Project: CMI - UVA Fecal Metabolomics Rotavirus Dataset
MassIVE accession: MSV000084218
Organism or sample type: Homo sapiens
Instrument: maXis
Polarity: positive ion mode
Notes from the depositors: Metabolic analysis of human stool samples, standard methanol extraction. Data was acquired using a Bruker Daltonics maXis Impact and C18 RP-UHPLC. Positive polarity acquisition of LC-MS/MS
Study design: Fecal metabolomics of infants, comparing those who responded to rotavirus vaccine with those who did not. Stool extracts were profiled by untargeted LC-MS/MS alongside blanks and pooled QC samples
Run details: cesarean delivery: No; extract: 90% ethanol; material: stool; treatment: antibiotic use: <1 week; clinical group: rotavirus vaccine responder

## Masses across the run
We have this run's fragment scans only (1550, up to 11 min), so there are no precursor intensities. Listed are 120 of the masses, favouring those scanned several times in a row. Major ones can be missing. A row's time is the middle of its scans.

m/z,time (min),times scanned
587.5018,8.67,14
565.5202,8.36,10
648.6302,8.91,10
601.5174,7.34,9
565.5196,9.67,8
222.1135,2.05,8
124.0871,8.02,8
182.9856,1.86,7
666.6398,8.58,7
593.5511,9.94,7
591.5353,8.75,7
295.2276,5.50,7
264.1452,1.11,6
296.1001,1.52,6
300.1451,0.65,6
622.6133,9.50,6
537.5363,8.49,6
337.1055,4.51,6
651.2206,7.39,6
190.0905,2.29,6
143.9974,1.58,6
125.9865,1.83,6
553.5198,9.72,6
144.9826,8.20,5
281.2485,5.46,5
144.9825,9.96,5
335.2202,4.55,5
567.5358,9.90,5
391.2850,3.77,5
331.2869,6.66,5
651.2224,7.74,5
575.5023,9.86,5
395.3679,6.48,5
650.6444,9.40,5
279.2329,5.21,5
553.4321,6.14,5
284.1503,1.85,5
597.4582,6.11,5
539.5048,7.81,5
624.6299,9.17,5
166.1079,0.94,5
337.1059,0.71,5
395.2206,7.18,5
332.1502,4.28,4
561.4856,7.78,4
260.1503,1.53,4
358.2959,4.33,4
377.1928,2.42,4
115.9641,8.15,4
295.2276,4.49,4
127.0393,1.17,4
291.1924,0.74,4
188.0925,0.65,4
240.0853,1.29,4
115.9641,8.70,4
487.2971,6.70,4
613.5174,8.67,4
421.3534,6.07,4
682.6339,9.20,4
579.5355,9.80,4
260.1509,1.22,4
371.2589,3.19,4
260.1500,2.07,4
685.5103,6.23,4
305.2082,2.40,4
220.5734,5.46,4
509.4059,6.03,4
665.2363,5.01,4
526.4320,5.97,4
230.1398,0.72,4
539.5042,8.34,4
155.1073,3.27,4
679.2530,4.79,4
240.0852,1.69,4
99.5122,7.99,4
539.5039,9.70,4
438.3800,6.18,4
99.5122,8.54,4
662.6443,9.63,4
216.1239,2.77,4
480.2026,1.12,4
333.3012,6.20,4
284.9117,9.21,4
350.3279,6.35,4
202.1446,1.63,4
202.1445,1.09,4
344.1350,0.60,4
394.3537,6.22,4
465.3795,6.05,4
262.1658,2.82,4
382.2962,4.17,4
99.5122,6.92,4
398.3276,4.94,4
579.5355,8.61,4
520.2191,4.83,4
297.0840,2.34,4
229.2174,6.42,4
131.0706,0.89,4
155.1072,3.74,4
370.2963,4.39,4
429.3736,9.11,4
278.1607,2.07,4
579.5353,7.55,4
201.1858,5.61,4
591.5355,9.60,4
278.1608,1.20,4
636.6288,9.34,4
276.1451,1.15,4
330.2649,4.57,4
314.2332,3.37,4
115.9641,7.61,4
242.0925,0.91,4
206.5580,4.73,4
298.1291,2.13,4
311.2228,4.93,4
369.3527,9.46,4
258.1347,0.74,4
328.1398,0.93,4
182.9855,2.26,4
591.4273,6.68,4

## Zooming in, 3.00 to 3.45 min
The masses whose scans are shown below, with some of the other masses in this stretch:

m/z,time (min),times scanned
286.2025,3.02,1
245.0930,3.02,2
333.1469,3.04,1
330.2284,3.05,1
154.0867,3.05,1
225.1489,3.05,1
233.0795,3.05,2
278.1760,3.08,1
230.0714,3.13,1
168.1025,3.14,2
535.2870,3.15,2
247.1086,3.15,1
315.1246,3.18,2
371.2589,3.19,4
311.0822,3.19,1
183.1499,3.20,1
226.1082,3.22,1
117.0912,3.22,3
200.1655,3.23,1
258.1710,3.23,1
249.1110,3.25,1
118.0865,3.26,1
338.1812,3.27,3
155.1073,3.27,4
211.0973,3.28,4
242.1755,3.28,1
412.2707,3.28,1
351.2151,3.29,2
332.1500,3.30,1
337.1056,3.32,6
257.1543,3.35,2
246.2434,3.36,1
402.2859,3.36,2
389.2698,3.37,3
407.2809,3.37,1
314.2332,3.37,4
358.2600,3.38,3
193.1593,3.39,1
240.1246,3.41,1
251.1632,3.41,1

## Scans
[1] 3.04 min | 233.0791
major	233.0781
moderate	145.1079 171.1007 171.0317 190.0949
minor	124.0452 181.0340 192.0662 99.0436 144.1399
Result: Ion formula probably C11H14NaO4+.

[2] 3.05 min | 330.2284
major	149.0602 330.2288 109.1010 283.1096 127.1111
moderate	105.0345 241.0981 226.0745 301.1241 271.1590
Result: Fragment formulas: 149.0602 C9H9O2+, 127.1111 C8H15O+, 109.1010 C8H13+. Ion formula probably C17H32NO5+. (p = 0.83)

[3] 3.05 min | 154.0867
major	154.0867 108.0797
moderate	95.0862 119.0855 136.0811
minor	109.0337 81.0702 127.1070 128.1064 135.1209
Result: Assigned ions: 95.0862 C7H11+, 81.0702 C6H9+. Ion formula probably C8H12NO2+.

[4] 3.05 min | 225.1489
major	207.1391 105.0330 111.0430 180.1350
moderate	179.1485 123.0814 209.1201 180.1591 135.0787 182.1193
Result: Composition C13H21O3+; not identified further. Some main peaks are unassigned, so the spectrum may be mixed.

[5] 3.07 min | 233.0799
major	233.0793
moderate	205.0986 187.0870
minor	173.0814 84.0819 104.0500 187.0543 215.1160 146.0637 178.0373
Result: Small ions: 104.0500 C7H6N+.

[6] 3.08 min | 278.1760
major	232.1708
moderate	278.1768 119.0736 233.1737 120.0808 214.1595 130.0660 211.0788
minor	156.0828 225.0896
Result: Assigned product ions: 232.1708 C15H22NO+, 214.1595 C15H20N+, 120.0808 C8H10N+. Ion C16H24NO3+, likely [M+H]+ of C16H23NO3; structure open. (p = 0.92).
Ranked candidates for C16H23NO3 [M+H]+:
  0.18 CCCCCC(=O)CNC(Cc1ccccc1)C(=O)O (in silico)
  0.82 other

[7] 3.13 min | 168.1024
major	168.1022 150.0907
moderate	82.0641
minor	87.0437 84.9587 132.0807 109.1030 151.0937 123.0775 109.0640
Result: Composition C9H14NO2+; not identified further. This scan alone may not settle the call. (p = 0.97).
Ranked candidates for C9H13NO2 [M+H]+:
  0.07 Metaraminol, CC(N)C(O)c1cccc(O)c1
  0.04 Ecgonidine, CN1C2CC=C(C(=O)O)C1CC2
  0.89 other

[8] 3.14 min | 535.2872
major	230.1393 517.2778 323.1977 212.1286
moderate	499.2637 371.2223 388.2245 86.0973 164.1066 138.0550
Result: Assigned ions: 517.2778 C24H41N2O10+, 499.2637 C24H39N2O9+, 371.2223 C23H31O4+, 323.1977 C17H27N2O4+, 230.1393 C11H20NO4+, 212.1286 C11H18NO3+. Ion formula probably C24H43N2O11+. (p = 0.57)

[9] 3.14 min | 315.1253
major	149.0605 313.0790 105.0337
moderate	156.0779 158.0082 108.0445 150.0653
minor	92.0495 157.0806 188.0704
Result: [M+H]+ of C18H18O5, probably Diethylene glycol dibenzoate, O=C(OCCOCCOC(=O)c1ccccc1)c1ccccc1. This scan alone may not settle the call. (p = 0.71).
Ranked candidates for C18H18O5 [M+H]+:
  0.71 Diethylene glycol dibenzoate, O=C(OCCOCCOC(=O)c1ccccc1)c1ccccc1
  0.29 other

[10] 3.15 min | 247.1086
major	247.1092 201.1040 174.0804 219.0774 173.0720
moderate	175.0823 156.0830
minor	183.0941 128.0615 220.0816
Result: Composition C13H15N2O3+; not identified further. This scan alone may not settle the call.

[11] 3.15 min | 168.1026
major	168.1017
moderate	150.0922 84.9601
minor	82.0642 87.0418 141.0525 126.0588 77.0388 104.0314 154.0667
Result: Fragments: 150.0922 C9H12NO+, 77.0388 C6H5+. Composition C9H14NO2+; not identified further.

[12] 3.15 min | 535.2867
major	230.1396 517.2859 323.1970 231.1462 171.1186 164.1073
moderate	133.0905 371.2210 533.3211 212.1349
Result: Small ions: 164.1073 C10H14NO+.

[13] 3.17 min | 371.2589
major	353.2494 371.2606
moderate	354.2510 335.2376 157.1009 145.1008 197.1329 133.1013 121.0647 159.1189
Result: Fragment formulas: 353.2494 C24H33O2+, 335.2376 C24H31O+. Composition C24H35O3+; not identified further. (p = 1.00)

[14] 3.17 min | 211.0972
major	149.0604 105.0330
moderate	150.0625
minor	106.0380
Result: [M+H]+ of C11H14O4, probably 2-(2-Hydroxyethoxy)ethyl benzoate, O=C(OCCOCCO)c1ccccc1. (p = 0.76). Likely class: Benzene and substituted derivatives. This scan alone may not settle the call.
Ranked candidates for C11H14O4 [M+H]+:
  0.76 2-(2-Hydroxyethoxy)ethyl benzoate, O=C(OCCOCCO)c1ccccc1
  0.24 other

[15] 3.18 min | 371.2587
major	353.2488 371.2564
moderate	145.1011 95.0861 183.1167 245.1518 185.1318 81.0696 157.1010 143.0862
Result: Fragments: 353.2488 C24H33O2+, 183.1167 C14H15+, 145.1011 C11H13+, 95.0861 C7H11+. Ion C24H35O3+, likely [M+H-2H2O]+ of C24H38O5; structure open. (p = 0.73).
Ranked candidates for C24H38O5 [M+H-2H2O]+:
  0.14 CC(CCC(=O)O)C1CCC2C3C(O)CC4CC(O)CCC4(C)C3C=C(O)C12C
  0.86 other

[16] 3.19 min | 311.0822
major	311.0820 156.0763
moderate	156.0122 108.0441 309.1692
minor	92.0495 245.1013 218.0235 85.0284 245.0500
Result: Assigned ions: 156.0763 C6H10N3O2+, 156.0122 C6H6NO2S+. [M+H]+ of C12H14N4O4S, probably Sulfadimethoxine, COc1cc(NS(=O)(=O)c2ccc(N)cc2)nc(OC)n1. (p = 0.75).
Ranked candidates for C12H14N4O4S [M+H]+:
  0.75 Sulfadimethoxine, COc1cc(NS(=O)(=O)c2ccc(N)cc2)nc(OC)n1
  0.09 sulphamoprine, COc1cc(OC)nc(NS(=O)(=O)c2ccc(N)cc2)n1
  0.05 Sulfadoxine, COc1ncnc(NS(=O)(=O)c2ccc(N)cc2)c1OC
  0.11 other

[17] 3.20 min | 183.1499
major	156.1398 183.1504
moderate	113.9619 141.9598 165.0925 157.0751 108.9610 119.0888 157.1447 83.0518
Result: Composition C10H19N2O+; not identified further. This scan alone may not settle the call. Some main peaks are unassigned, so the spectrum may be mixed.

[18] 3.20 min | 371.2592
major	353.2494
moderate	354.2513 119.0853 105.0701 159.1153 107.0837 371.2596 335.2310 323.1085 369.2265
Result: Fragments: 353.2494 C24H33O2+, 119.0853 C9H11+, 105.0701 C8H9+. Composition C24H35O3+; not identified further. (p = 0.99)

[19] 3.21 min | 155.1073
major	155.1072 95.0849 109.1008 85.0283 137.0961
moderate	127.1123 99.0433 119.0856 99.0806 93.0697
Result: Assigned product ions: 137.0961 C9H13O+, 109.1008 C8H13+, 95.0849 C7H11+, 85.0283 C4H5O2+. Composition C9H15O2+; not identified further. (p = 1.00)

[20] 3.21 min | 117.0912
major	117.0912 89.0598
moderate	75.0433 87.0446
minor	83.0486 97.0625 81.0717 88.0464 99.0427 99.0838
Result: Ion C6H13O2+, likely [M+H]+ of C6H12O2; structure open. This scan alone may not settle the call. (p = 0.90).
Ranked candidates for C6H12O2 [M+H]+:
  0.40 Butyl acetate, CCCCOC(C)=O
  0.10 ethyl butanoate, CCCC(=O)OCC
  0.07 3-butyldioxetane, CCCCC1COO1
  0.43 other

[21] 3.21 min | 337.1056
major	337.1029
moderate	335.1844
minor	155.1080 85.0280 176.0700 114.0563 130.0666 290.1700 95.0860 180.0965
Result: Small ions: 95.0860 C7H11+, 85.0280 C4H5O2+.

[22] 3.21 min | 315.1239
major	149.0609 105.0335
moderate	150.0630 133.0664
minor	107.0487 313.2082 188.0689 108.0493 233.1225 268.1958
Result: Assigned ions: 149.0609 C9H9O2+, 107.0487 C7H7O+, 105.0335 C7H5O+. [M+H]+ of C18H18O5, probably Diethylene glycol dibenzoate, O=C(OCCOCCOC(=O)c1ccccc1)c1ccccc1. (p = 0.78).
Ranked candidates for C18H18O5 [M+H]+:
  0.78 Diethylene glycol dibenzoate, O=C(OCCOCCOC(=O)c1ccccc1)c1ccccc1
  0.22 other

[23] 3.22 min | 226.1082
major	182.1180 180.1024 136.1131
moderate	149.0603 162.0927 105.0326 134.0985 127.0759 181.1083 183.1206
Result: Fragment formulas: 182.1180 C10H16NO2+, 180.1024 C10H14NO2+, 149.0603 C9H9O2+, 136.1131 C9H14N+, 127.0759 C7H11O2+. Ion C11H16NO4+, likely [M+H]+ of C11H15NO4; structure open. (p = 0.97)

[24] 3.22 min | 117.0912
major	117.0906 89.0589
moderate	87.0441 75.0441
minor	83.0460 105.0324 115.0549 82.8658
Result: Ion C6H13O2+, likely [M+H]+ of C6H12O2; structure open. This scan alone may not settle the call. (p = 0.90).
Ranked candidates for C6H12O2 [M+H]+:
  0.40 Butyl acetate, CCCCOC(C)=O
  0.10 ethyl butanoate, CCCC(=O)OCC
  0.07 3-butyldioxetane, CCCCC1COO1
  0.43 other

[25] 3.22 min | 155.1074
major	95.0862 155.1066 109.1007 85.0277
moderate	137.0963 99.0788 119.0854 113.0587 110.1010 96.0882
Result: Ion C9H15O2+, likely [M+H]+ of C9H14O2; structure open. This scan alone may not settle the call. (p = 0.93)

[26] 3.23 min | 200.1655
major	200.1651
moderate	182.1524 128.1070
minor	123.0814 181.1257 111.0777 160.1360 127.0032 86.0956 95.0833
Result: Fragments: 128.1070 C7H14NO+, 123.0814 C8H11O+. Ion formula probably C11H22NO2+.

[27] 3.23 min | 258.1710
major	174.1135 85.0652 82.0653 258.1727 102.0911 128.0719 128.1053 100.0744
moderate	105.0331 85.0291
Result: Formula candidates: C13H24NO4+ 0.48. Small ions: 174.1135 C8H16NO3+, 85.0652 C5H9O+, 85.0291 C4H5O2+, 82.0653 C5H8N+.

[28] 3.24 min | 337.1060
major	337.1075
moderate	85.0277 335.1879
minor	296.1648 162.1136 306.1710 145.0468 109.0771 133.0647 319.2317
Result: Ion formula probably C18H18NaO5+. This spectrum alone may not be enough to confirm it.

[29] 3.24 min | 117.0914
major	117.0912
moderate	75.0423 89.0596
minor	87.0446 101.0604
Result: Assigned product ions: 101.0604 C5H9O2+, 89.0596 C4H9O2+, 87.0446 C4H7O2+. Ion C6H13O2+, likely [M+H]+ of C6H12O2; structure open. (p = 0.96).
Ranked candidates for C6H12O2 [M+H]+:
  0.25 hexanoate, CCCCCC(=O)O
  0.21 2-Methylvaleric Acid, CCCC(C)C(=O)O
  0.19 Methyl pentanoate, CCCCC(=O)OC
  0.05 4-Methylvaleric acid, CC(C)CCC(=O)O
  0.04 2-ethylbutyric acid, CCC(CC)C(=O)O
  0.26 other

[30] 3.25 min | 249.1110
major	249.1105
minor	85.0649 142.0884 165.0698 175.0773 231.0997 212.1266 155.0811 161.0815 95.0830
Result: Ion formula probably C12H18NaO4+. This scan alone may not settle the call.

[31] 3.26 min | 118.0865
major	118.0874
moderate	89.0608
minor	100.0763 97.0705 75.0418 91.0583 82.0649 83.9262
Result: Fragment formulas: 100.0763 C5H10NO+, 89.0608 C4H9O2+, 82.0649 C5H8N+. Composition C5H12NO2+; not identified further. (p = 0.97)

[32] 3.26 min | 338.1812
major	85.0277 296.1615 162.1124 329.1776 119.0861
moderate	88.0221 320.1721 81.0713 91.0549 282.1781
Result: Fragments: 162.1124 C7H16NO3+, 119.0861 C9H11+, 85.0277 C4H5O2+. Ion formula probably C14H28NO8+.

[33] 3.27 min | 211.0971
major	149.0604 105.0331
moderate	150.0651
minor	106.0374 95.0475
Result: [M+H]+ of C11H14O4; best candidate, uncertain: 2-(2-Hydroxyethoxy)ethyl benzoate, O=C(OCCOCCO)c1ccccc1. (p = 0.60). Likely class: Benzene and substituted derivatives. This scan alone may not settle the call.
Ranked candidates for C11H14O4 [M+H]+:
  0.60 2-(2-Hydroxyethoxy)ethyl benzoate, O=C(OCCOCCO)c1ccccc1
  0.40 other

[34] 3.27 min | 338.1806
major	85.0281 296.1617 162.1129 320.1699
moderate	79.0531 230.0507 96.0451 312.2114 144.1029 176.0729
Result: Losses from the precursor: H2O to 320.1699. Small ions: 162.1129 C7H16NO3+, 144.1029 C7H14NO2+, 96.0451 C5H6NO+, 85.0281 C4H5O2+.

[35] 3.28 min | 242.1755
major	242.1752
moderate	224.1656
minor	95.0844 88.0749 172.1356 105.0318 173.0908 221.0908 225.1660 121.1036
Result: Composition C13H24NO3+; not identified further.

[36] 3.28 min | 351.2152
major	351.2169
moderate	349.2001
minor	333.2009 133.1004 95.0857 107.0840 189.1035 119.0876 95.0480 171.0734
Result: Ion formula probably C18H32NaO5+. This scan alone may not settle the call.

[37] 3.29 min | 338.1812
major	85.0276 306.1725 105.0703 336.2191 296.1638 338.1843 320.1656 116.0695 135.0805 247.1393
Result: Small ions: 105.0703 C8H9+.

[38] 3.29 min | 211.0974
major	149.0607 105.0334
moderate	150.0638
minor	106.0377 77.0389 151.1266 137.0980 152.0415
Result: [M+H]+ of C11H14O4; best candidate, uncertain: 2-(2-Hydroxyethoxy)ethyl benzoate, O=C(OCCOCCO)c1ccccc1. This scan alone may not settle the call. (p = 0.60).
Ranked candidates for C11H14O4 [M+H]+:
  0.60 2-(2-Hydroxyethoxy)ethyl benzoate, O=C(OCCOCCO)c1ccccc1
  0.40 other

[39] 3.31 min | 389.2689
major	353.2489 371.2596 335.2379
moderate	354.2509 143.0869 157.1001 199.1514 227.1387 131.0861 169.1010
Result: Assigned ions: 371.2596 C24H35O3+, 353.2489 C24H33O2+, 335.2379 C24H31O+, 169.1010 C13H13+, 131.0861 C10H11+. Composition C24H37O4+; not identified further. (p = 1.00).
Ranked candidates:
  0.10 3,12-Diketocholanic acid, CC(CCC(=O)O)C1CCC2C3CCC4CC(=O)CCC4(C)C3CC(=O)C12C as [M+H]+
  0.08 CC(CCC(=O)O)C1CCC2C3C(O)C(O)C4CC(O)CCC4(C)C3CC(O)C12C as [M+H-2H2O]+
  0.82 other

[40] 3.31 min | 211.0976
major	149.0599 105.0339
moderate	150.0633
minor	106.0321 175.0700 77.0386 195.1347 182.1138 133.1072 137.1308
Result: [M+H]+ of C11H14O4; best candidate, uncertain: 2-(2-Hydroxyethoxy)ethyl benzoate, O=C(OCCOCCO)c1ccccc1. This scan alone may not settle the call. (p = 0.56).
Ranked candidates for C11H14O4 [M+H]+:
  0.56 2-(2-Hydroxyethoxy)ethyl benzoate, O=C(OCCOCCO)c1ccccc1
  0.44 other

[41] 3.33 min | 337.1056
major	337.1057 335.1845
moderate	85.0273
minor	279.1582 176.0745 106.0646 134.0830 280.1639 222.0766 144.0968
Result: Ion formula probably C18H18NaO5+. This ion alone may not settle the call.

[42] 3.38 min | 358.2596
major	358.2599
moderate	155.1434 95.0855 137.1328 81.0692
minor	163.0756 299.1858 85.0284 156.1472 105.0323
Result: Assigned product ions: 155.1434 C10H19O+, 137.1328 C10H17+, 95.0855 C7H11+, 81.0692 C6H9+. Composition C19H36NO5+; not identified further. (p = 1.00)

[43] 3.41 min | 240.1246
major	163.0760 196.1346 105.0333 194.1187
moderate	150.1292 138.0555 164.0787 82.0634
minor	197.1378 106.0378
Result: Ion C12H18NO4+, likely [M+H]+ of C12H17NO4; structure open. (p = 0.90)

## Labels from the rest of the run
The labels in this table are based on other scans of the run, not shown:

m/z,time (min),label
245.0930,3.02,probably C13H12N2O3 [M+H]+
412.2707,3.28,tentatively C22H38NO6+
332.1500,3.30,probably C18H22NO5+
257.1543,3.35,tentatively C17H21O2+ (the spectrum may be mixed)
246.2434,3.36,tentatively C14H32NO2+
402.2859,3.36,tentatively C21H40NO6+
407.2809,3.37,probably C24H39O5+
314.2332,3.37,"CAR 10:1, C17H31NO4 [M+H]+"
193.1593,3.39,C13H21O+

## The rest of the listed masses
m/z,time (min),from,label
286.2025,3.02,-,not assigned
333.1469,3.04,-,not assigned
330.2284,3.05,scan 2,tentatively C17H32NO5+
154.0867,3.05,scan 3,tentatively C8H12NO2+
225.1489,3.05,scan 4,probably C13H21O3+ (the spectrum may be mixed)
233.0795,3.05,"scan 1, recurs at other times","tentatively C11H14NaO4+ (perhaps background, or a peak's tail)"
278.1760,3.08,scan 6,probably C16H23NO3 [M+H]+
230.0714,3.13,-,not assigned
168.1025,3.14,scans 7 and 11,probably C9H14NO2+
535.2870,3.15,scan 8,tentatively C24H43N2O11+
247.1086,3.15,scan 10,probably C13H15N2O3+
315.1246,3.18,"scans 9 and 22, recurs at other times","likely Diethylene glycol dibenzoate, C18H18O5 [M+H]+, usually a lab contaminant (perhaps background, or a peak's tail)"
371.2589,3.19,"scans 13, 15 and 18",probably C24H38O5 [M+H-2H2O]+
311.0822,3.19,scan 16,"likely Sulfadimethoxine, C12H14N4O4S [M+H]+, often an added standard"
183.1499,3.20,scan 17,probably C10H19N2O+ (the spectrum may be mixed)
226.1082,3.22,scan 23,probably C11H15NO4 [M+H]+
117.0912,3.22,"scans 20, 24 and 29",probably C6H12O2 [M+H]+
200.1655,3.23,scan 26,tentatively C11H22NO2+
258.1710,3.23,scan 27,not assigned
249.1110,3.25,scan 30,tentatively C12H18NaO4+
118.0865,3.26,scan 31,C5H12NO2+
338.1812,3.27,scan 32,tentatively C14H28NO8+
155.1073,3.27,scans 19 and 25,probably C9H14O2 [M+H]+
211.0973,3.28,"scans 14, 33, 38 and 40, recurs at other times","likely 2-(2-Hydroxyethoxy)ethyl benzoate, C11H14O4 [M+H]+, usually a lab contaminant (perhaps background, or a peak's tail)"
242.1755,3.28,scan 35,probably C13H24NO3+
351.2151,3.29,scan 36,tentatively C18H32NaO5+
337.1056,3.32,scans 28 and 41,tentatively C18H18NaO5+
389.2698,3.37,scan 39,C24H37O4+
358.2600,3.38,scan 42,C19H36NO5+
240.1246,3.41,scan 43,probably C12H17NO4 [M+H]+
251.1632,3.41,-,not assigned